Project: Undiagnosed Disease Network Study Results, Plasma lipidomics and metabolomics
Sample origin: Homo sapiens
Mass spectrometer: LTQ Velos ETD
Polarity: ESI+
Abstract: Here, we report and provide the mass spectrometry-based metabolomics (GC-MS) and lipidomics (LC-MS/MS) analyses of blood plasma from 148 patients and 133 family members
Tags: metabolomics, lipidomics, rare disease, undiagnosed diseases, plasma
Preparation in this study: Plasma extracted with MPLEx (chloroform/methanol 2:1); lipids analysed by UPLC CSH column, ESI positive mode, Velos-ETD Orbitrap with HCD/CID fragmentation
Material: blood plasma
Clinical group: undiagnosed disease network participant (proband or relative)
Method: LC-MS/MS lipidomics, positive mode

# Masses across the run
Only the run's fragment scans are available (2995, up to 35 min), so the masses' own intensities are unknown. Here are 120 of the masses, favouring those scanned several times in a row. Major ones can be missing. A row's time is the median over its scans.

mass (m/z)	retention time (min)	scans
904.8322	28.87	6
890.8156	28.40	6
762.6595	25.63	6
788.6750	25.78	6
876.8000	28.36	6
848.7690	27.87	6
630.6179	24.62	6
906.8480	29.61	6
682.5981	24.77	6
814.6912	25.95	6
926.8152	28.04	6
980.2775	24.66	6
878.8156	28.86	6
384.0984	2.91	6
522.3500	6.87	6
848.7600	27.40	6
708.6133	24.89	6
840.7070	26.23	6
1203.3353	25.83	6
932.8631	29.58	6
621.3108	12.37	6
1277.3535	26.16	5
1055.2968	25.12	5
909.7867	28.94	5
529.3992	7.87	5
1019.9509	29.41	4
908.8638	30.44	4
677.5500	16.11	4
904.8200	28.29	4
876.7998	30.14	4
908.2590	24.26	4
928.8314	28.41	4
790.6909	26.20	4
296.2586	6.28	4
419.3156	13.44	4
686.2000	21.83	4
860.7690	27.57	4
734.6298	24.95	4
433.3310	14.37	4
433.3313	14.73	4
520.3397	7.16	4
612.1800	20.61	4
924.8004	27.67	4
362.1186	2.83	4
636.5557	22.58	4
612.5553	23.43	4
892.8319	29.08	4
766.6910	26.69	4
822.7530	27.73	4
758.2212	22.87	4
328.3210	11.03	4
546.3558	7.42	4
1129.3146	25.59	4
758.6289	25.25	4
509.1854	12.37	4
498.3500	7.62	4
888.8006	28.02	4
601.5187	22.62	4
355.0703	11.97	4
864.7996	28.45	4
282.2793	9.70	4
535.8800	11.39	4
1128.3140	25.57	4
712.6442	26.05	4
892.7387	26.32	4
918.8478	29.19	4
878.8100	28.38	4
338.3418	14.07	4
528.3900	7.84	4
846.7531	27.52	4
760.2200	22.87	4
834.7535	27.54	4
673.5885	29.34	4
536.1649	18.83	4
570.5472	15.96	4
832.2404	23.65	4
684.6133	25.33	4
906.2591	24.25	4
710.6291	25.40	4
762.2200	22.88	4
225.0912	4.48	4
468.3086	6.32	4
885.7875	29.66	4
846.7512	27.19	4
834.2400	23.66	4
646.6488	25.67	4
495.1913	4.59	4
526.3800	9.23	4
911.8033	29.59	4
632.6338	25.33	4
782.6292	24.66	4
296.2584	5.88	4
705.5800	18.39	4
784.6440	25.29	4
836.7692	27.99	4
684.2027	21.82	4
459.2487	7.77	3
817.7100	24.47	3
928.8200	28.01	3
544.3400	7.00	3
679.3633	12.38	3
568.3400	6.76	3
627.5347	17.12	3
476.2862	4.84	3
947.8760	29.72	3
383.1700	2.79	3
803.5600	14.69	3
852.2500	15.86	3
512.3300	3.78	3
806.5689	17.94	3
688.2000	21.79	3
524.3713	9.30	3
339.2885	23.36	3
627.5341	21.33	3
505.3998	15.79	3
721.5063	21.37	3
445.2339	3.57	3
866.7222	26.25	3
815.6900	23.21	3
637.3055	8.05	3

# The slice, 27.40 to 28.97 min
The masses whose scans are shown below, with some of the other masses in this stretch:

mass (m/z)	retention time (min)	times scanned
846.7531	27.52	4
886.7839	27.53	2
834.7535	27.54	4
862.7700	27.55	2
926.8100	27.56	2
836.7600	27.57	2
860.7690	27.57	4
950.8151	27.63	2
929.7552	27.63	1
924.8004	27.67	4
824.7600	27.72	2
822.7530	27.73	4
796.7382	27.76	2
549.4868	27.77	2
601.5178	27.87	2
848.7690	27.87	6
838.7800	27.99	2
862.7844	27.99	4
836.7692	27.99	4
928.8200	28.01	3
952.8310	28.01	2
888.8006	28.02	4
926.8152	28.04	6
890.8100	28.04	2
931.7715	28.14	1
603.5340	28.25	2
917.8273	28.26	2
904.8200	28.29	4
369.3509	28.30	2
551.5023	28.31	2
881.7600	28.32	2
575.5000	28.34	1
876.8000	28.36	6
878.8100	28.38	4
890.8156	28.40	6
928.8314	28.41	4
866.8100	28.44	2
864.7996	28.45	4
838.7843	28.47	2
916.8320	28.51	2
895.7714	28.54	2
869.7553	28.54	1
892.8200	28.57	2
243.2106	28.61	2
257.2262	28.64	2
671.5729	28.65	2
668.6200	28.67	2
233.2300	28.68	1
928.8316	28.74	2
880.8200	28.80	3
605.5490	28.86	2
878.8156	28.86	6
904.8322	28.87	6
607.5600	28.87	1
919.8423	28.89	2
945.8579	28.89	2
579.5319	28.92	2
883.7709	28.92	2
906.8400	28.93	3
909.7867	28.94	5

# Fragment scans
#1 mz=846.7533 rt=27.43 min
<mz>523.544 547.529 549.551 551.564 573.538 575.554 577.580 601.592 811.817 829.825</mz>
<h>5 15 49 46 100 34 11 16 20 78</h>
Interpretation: Best ion formula, uncertain: C53H100NO6+.

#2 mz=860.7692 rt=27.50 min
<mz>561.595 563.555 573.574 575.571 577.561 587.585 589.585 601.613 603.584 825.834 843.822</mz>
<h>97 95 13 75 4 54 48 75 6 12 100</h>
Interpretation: Ion formula C54H102NO6+; adduct and structure open. This scan alone may not settle the call.

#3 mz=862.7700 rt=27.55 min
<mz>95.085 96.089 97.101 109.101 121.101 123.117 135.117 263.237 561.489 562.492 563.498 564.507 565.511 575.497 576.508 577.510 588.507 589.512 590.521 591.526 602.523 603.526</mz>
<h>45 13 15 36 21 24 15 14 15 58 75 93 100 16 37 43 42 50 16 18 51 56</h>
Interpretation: Low-mass fragments fit 135.117 C10H15+, 123.117 C9H15+, 121.101 C9H13+, 109.101 C8H13+, 97.101 C7H13+, 95.085 C7H11+. Formula: undetermined. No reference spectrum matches.

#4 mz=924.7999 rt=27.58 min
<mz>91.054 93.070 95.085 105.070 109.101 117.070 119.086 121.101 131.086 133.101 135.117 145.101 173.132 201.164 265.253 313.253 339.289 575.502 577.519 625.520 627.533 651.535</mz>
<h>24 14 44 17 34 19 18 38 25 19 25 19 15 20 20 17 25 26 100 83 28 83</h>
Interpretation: triacylglycerol; TG 56:6; C59H102O6; [M+NH4]+. Sum composition; the individual chains are not resolved.
Peaks:
  91.054: C7H7+
  93.070: C7H9+
  95.085: C7H11+
  105.070: C8H9+
  109.101: C8H13+
  117.070: C9H9+
  119.086: C9H11+
  121.101: C9H13+
  131.086: C10H11+
  133.101: C10H13+
  135.117: C10H15+
  145.101: C11H13+
  173.132: C13H17+
  201.164: C15H21+
  265.253: C18H33O+
  313.253: C22H33O+
  339.289: C21H39O3+
  575.502: C37H67O4+
  577.519: C37H69O4+
  625.520: C41H69O4+
  627.533: C41H71O4+
  651.535: C43H71O4+

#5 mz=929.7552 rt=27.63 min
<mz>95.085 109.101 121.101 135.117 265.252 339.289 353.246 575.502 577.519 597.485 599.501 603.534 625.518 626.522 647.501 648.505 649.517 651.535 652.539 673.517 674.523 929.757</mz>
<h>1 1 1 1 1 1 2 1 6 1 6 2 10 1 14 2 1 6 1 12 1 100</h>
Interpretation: Elutes with scan 4, and together they fit one molecule, C59H102O6, as [M+NH4]+ there and [M+Na]+ here. The ion is then C59H102NaO6+.
Peaks:
  95.085: C7H11+
  109.101: C8H13+
  121.101: C9H13+
  135.117: C10H15+
  265.252: C18H33O+
  339.289: C21H39O3+
  597.485: C37H66NaO4+
  673.517: C43H70NaO4+
  929.757: precursor

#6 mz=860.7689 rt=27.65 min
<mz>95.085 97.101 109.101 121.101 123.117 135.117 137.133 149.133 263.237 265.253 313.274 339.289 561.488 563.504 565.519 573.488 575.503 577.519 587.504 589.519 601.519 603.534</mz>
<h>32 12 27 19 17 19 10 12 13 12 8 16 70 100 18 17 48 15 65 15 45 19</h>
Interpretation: [M+NH4]+ of TG 51:3, C54H98O6 (rule-based lipid annotation). Only the total of carbons and double bonds is known.
Peaks:
  95.085: C7H11+
  97.101: C7H13+
  109.101: C8H13+
  121.101: C9H13+
  123.117: C9H15+
  135.117: C10H15+
  137.133: C10H17+
  149.133: C11H17+
  263.237: C18H31O+
  265.253: C18H33O+
  313.274: C19H37O3+
  339.289: C21H39O3+
  561.488: C36H65O4+
  563.504: C36H67O4+
  565.519: C36H69O4+
  573.488: C37H65O4+
  575.503: C37H67O4+
  577.519: C37H69O4+
  587.504: C38H67O4+
  589.519: C38H69O4+
  601.519: C39H69O4+
  603.534: C39H71O4+

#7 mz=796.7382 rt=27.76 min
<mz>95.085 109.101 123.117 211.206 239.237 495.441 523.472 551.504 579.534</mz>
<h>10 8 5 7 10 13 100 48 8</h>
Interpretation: Level 3: TG 46:0 | C49H94O6 | [M+NH4]+. Sum composition; the individual chains are not resolved.
Peaks:
  95.085: C7H11+
  109.101: C8H13+
  123.117: C9H15+
  211.206: C14H27O+
  239.237: C16H31O+
  495.441: C31H59O4+
  523.472: C33H63O4+
  551.504: C35H67O4+
  579.534: C37H71O4+

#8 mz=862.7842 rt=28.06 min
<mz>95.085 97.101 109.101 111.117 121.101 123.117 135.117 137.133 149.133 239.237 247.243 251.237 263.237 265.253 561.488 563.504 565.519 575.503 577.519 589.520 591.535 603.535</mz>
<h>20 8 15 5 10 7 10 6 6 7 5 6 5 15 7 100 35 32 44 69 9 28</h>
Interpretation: Level 3: TG 51:2 | C54H100O6 | [M+NH4]+. Sum composition; the individual chains are not resolved.
Peaks:
  95.085: C7H11+
  97.101: C7H13+
  109.101: C8H13+
  111.117: C8H15+
  121.101: C9H13+
  123.117: C9H15+
  135.117: C10H15+
  137.133: C10H17+
  149.133: C11H17+
  239.237: C16H31O+
  247.243: C18H31+
  251.237: C17H31O+
  263.237: C18H31O+
  265.253: C18H33O+
  561.488: C36H65O4+
  563.504: C36H67O4+
  565.519: C36H69O4+
  575.503: C37H67O4+
  577.519: C37H69O4+
  589.520: C38H69O4+
  591.535: C38H71O4+
  603.535: C39H71O4+

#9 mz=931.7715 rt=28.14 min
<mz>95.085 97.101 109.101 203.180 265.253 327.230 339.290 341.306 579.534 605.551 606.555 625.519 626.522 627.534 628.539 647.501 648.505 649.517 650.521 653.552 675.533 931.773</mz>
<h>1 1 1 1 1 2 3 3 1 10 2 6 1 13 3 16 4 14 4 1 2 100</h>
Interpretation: C59H104NaO6+; most likely C59H104O6 as [M+Na]+. No structure assigned. Confidence 0.97.
Peaks:
  95.085: C7H11+
  97.101: C7H13+
  109.101: C8H13+
  203.180: C15H23+
  265.253: C18H33O+
  327.230: C20H32NaO2+
  339.290: C21H39O3+
  341.306: C21H41O3+
  647.501: C41H68NaO4+
  653.552: C43H73O4+
  675.533: C43H72NaO4+
  931.773: precursor

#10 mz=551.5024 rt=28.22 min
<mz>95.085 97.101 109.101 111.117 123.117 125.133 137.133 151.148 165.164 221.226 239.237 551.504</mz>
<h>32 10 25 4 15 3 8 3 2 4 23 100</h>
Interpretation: Ion formula C35H67O4+; adduct and structure open. Confidence 1.00. Class: Glycerolipids.
Peaks:
  95.085: C7H11+
  97.101: C7H13+
  109.101: C8H13+
  111.117: C8H15+
  123.117: C9H15+
  125.133: C9H17+
  137.133: C10H17+
  151.148: C11H19+
  165.164: C12H21+
  221.226: C16H29+
  239.237: C16H31O+
  551.504: precursor

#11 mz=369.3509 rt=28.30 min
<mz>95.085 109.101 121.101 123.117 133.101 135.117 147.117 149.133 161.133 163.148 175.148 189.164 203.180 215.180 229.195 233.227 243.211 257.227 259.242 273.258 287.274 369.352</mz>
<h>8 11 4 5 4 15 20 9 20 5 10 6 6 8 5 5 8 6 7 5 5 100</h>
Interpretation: Ion formula C27H45+; adduct and structure open. Confidence 1.00. Class: Steroids and steroid derivatives.
Peaks:
  95.085: C7H11+
  109.101: C8H13+
  121.101: C9H13+
  123.117: C9H15+
  133.101: C10H13+
  135.117: C10H15+
  147.117: C11H15+
  149.133: C11H17+
  161.133: C12H17+
  163.148: C12H19+
  175.148: C13H19+
  189.164: C14H21+
  203.180: C15H23+
  215.180: C16H23+
  229.195: C17H25+
  233.227: C17H29+
  243.211: C18H27+
  257.227: C19H29+
  259.242: C19H31+
  273.258: C20H33+ (C7H12 lost)
  287.274: C21H35+ (C6H10 lost)
  369.352: precursor

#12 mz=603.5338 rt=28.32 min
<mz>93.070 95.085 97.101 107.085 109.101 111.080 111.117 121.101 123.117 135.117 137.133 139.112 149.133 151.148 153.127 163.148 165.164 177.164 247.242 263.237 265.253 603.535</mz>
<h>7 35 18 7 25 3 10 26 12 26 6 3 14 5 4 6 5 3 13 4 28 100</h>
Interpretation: Ion formula C39H71O4+; adduct and structure open. Confidence 1.00.
Peaks:
  93.070: C7H9+
  95.085: C7H11+
  97.101: C7H13+
  107.085: C8H11+
  109.101: C8H13+
  111.080: C7H11O+
  111.117: C8H15+
  121.101: C9H13+
  123.117: C9H15+
  135.117: C10H15+
  137.133: C10H17+
  139.112: C9H15O+
  149.133: C11H17+
  151.148: C11H19+
  153.127: C10H17O+
  163.148: C12H19+
  165.164: C12H21+
  177.164: C13H21+
  247.242: C18H31+
  263.237: C18H31O+
  265.253: C18H33O+
  603.535: precursor

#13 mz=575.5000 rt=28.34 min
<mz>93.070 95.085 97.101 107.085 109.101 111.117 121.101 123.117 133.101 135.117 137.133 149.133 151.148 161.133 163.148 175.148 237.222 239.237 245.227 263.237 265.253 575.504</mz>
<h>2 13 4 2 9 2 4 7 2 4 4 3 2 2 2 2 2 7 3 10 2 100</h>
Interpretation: C37H67O4+; most likely C37H68O5 as [M+H-H2O]+. No structure assigned. Confidence 0.95.
Peaks:
  93.070: C7H9+
  95.085: C7H11+
  97.101: C7H13+
  107.085: C8H11+
  109.101: C8H13+
  111.117: C8H15+
  121.101: C9H13+
  123.117: C9H15+
  133.101: C10H13+
  135.117: C10H15+
  137.133: C10H17+
  149.133: C11H17+
  151.148: C11H19+
  161.133: C12H17+
  163.148: C12H19+
  175.148: C13H19+
  237.222: C16H29O+
  239.237: C16H31O+
  245.227: C18H29+
  263.237: C18H31O+
  265.253: C18H33O+
  575.504: precursor

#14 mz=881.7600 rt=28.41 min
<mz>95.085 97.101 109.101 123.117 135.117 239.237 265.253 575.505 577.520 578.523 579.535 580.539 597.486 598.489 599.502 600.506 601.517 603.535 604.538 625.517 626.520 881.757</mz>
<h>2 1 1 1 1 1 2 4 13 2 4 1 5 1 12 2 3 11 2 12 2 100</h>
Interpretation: C55H102NaO6+; most likely C55H102O6 as [M+Na]+. No structure assigned. Confidence 0.96. Class: Glycerolipids.
Peaks:
  95.085: C7H11+
  97.101: C7H13+
  109.101: C8H13+
  123.117: C9H15+
  135.117: C10H15+
  239.237: C16H31O+
  265.253: C18H33O+
  575.505: C37H67O4+
  597.486: C37H66NaO4+
  625.517: C39H70NaO4+
  881.757: precursor

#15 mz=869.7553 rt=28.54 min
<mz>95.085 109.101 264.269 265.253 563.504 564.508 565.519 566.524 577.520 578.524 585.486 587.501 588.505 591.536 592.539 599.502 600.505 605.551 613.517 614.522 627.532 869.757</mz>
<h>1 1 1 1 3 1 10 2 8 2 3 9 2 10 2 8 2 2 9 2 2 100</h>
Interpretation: C54H102NaO6+; most likely C54H102O6 as [M+Na]+. No structure assigned. Confidence 0.94. Class: Glycerolipids.
Peaks:
  95.085: C7H11+
  109.101: C8H13+
  265.253: C18H33O+
  563.504: C36H67O4+
  585.486: C36H66NaO4+
  591.536: C38H71O4+
  599.502: C37H68NaO4+
  613.517: C38H70NaO4+
  627.532: C39H72NaO4+
  869.757: precursor

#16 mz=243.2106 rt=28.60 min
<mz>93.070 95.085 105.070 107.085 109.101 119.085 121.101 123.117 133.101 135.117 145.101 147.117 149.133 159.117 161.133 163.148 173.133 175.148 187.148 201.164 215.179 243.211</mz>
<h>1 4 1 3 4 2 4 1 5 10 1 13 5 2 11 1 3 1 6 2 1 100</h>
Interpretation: Ion formula C18H27+; adduct and structure open. Confidence 1.00.
Peaks:
  93.070: C7H9+
  95.085: C7H11+
  105.070: C8H9+
  107.085: C8H11+
  109.101: C8H13+
  119.085: C9H11+
  121.101: C9H13+
  123.117: C9H15+
  133.101: C10H13+
  135.117: C10H15+
  145.101: C11H13+ (C7H14 lost)
  147.117: C11H15+ (C7H12 lost)
  149.133: C11H17+ (C7H10 lost)
  159.117: C12H15+ (C6H12 lost)
  161.133: C12H17+ (C6H10 lost)
  163.148: C12H19+ (C6H8 lost)
  173.133: C13H17+ (C5H10 lost)
  175.148: C13H19+ (C5H8 lost)
  187.148: C14H19+ (C4H8 lost)
  201.164: C15H21+ (C3H6 lost)
  215.179: C16H23+ (C2H4 lost)
  243.211: precursor

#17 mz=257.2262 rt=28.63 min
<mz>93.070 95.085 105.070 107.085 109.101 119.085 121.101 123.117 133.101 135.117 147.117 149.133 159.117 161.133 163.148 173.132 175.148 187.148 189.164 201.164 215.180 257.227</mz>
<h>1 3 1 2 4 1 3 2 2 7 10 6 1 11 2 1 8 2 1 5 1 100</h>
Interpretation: Ion formula C19H29+; adduct and structure open. Confidence 1.00. Class: Steroids and steroid derivatives.
Peaks:
  93.070: C7H9+
  95.085: C7H11+
  105.070: C8H9+
  107.085: C8H11+
  109.101: C8H13+
  119.085: C9H11+
  121.101: C9H13+
  123.117: C9H15+
  133.101: C10H13+
  135.117: C10H15+
  147.117: C11H15+
  149.133: C11H17+
  159.117: C12H15+ (C7H14 lost)
  161.133: C12H17+ (C7H12 lost)
  163.148: C12H19+ (C7H10 lost)
  173.132: C13H17+ (C6H12 lost)
  175.148: C13H19+ (C6H10 lost)
  187.148: C14H19+ (C5H10 lost)
  189.164: C14H21+ (C5H8 lost)
  201.164: C15H21+ (C4H8 lost)
  215.180: C16H23+ (C3H6 lost)
  257.227: precursor

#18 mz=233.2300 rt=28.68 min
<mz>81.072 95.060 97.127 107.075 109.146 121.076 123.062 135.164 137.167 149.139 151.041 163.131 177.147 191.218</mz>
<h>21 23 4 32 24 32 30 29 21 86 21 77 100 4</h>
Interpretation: Formula: undetermined. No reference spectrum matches.

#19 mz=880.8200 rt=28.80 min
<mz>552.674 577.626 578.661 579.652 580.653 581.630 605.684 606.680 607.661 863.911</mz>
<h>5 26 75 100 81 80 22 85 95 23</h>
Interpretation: Best ion formula, uncertain: C55H108NO6+. The selected precursor is its M+2 isotope peak.

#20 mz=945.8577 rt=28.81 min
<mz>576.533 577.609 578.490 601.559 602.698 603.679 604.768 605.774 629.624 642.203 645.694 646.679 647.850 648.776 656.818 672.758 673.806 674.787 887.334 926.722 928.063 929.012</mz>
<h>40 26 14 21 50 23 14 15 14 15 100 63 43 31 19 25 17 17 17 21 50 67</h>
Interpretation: Best ion formula, uncertain: C59H113N2O6+. Another ion of the same compound would help confirm this.

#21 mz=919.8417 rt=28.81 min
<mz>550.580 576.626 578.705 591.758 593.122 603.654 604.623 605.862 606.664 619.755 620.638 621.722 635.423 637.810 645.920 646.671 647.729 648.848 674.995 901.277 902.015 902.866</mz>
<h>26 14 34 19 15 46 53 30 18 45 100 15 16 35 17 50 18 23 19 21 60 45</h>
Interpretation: Best ion formula, uncertain: C57H111N2O6+. Another ion of the same compound would help confirm this.

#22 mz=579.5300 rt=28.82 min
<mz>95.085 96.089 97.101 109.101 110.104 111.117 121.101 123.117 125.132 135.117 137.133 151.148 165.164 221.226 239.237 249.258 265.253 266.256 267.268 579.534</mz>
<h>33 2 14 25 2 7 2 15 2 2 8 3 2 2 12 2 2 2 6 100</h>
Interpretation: Best ion formula, uncertain: C37H71O4+.
Peaks:
  95.085: C7H11+
  97.101: C7H13+
  109.101: C8H13+
  111.117: C8H15+
  121.101: C9H13+
  123.117: C9H15+
  125.132: C9H17+
  135.117: C10H15+
  137.133: C10H17+
  151.148: C11H19+
  165.164: C12H21+
  221.226: C16H29+
  239.237: C16H31O+
  249.258: C18H33+
  265.253: C18H33O+
  267.268: C18H35O+
  579.534: precursor

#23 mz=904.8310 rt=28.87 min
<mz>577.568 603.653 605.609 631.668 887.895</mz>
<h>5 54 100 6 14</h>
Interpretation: Best ion formula, uncertain: C57H110NO6+. This scan alone may not settle the call. Confidence 0.80.

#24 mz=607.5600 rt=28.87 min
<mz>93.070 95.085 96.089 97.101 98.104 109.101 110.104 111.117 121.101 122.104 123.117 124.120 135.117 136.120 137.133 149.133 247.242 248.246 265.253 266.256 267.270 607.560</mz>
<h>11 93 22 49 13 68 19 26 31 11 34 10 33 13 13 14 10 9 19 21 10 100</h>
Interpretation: Low-mass fragments fit 149.133 C11H17+, 137.133 C10H17+, 135.117 C10H15+, 123.117 C9H15+, 121.101 C9H13+, 111.117 C8H15+, 109.101 C8H13+, 97.101 C7H13+, 95.085 C7H11+, 93.070 C7H9+. Formula: undetermined. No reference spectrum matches.

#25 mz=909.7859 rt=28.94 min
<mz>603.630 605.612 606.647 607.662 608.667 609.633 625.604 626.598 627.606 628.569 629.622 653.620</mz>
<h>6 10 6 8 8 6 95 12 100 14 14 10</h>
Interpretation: C57H106NaO6+; most likely C57H106O6 as [M+Na]+. No structure assigned. This scan alone may not settle the call. Confidence 0.89.

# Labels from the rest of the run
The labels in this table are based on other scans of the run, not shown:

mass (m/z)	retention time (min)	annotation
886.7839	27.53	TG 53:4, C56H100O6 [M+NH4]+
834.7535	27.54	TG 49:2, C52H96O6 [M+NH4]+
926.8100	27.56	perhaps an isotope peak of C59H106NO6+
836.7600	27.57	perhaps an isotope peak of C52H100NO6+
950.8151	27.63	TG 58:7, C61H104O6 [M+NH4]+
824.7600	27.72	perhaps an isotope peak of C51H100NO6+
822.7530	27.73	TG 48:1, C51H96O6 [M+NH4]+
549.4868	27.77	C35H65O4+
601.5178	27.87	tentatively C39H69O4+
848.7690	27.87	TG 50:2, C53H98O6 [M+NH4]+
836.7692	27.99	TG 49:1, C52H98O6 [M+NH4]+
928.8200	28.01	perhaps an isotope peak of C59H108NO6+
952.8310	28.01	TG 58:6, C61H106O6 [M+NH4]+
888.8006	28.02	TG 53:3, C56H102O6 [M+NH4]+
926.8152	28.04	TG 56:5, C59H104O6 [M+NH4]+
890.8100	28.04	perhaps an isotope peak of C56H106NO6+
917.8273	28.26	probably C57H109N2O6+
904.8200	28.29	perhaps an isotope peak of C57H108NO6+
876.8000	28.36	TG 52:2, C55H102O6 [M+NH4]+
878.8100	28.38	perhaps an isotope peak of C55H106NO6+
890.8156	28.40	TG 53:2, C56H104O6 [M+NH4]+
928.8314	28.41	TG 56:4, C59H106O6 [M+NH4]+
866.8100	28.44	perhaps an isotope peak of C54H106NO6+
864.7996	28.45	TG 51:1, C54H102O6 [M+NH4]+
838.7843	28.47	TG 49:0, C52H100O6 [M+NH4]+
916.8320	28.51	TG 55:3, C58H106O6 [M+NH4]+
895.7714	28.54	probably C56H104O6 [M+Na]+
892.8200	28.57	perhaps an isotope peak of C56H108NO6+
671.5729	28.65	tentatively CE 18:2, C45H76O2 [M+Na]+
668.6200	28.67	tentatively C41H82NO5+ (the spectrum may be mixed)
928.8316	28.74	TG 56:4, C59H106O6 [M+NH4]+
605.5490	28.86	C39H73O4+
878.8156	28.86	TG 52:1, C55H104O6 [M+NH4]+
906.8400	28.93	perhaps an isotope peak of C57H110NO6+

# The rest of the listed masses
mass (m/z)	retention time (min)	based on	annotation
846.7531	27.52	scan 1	tentatively C53H100NO6+
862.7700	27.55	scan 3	unknown
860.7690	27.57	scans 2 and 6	TG 51:3, C54H98O6 [M+NH4]+
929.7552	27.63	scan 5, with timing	probably [M+Na]+ of the molecule that gives 924.8004 (TG 56:6)
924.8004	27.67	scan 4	TG 56:6, C59H102O6 [M+NH4]+
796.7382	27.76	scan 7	TG 46:0, C49H94O6 [M+NH4]+
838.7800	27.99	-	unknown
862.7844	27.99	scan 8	TG 51:2, C54H100O6 [M+NH4]+
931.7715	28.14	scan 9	probably C59H104O6 [M+Na]+
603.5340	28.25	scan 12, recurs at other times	C39H71O4+ (perhaps background, or a peak's tail)
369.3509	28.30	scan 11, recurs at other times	C27H45+ (perhaps background, or a peak's tail)
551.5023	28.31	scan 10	C35H67O4+
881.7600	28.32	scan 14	probably C55H102O6 [M+Na]+
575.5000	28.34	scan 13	probably C37H68O5 [M+H-H2O]+
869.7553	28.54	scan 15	probably C54H102O6 [M+Na]+
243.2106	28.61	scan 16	C18H27+
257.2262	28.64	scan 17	C19H29+
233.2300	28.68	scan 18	unknown
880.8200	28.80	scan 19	perhaps an isotope peak of C55H108NO6+
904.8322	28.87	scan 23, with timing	probably [M+NH4]+ of the molecule that gives 909.7867 (C57H106O6)
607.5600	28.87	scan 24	unknown
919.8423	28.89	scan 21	tentatively C57H111N2O6+
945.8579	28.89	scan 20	tentatively C59H113N2O6+
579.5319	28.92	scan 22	tentatively C37H71O4+
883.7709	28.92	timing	probably [M+Na]+ of the molecule that gives 878.8156 (TG 52:1)
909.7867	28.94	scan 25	probably C57H106O6 [M+Na]+

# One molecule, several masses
- At 27.67 min, 2 masses probably come from one molecule, TG 56:6 (C59H102O6): 924.8004 [M+NH4]+ and 929.7552 [M+Na]+.
- At 28.86 min, 2 masses probably come from one molecule, TG 52:1 (C55H104O6): 878.8156 [M+NH4]+ and 883.7709 [M+Na]+.
- At 28.94 min, 2 masses probably come from one molecule, C57H106O6: 909.7867 [M+Na]+ and 904.8322 [M+NH4]+.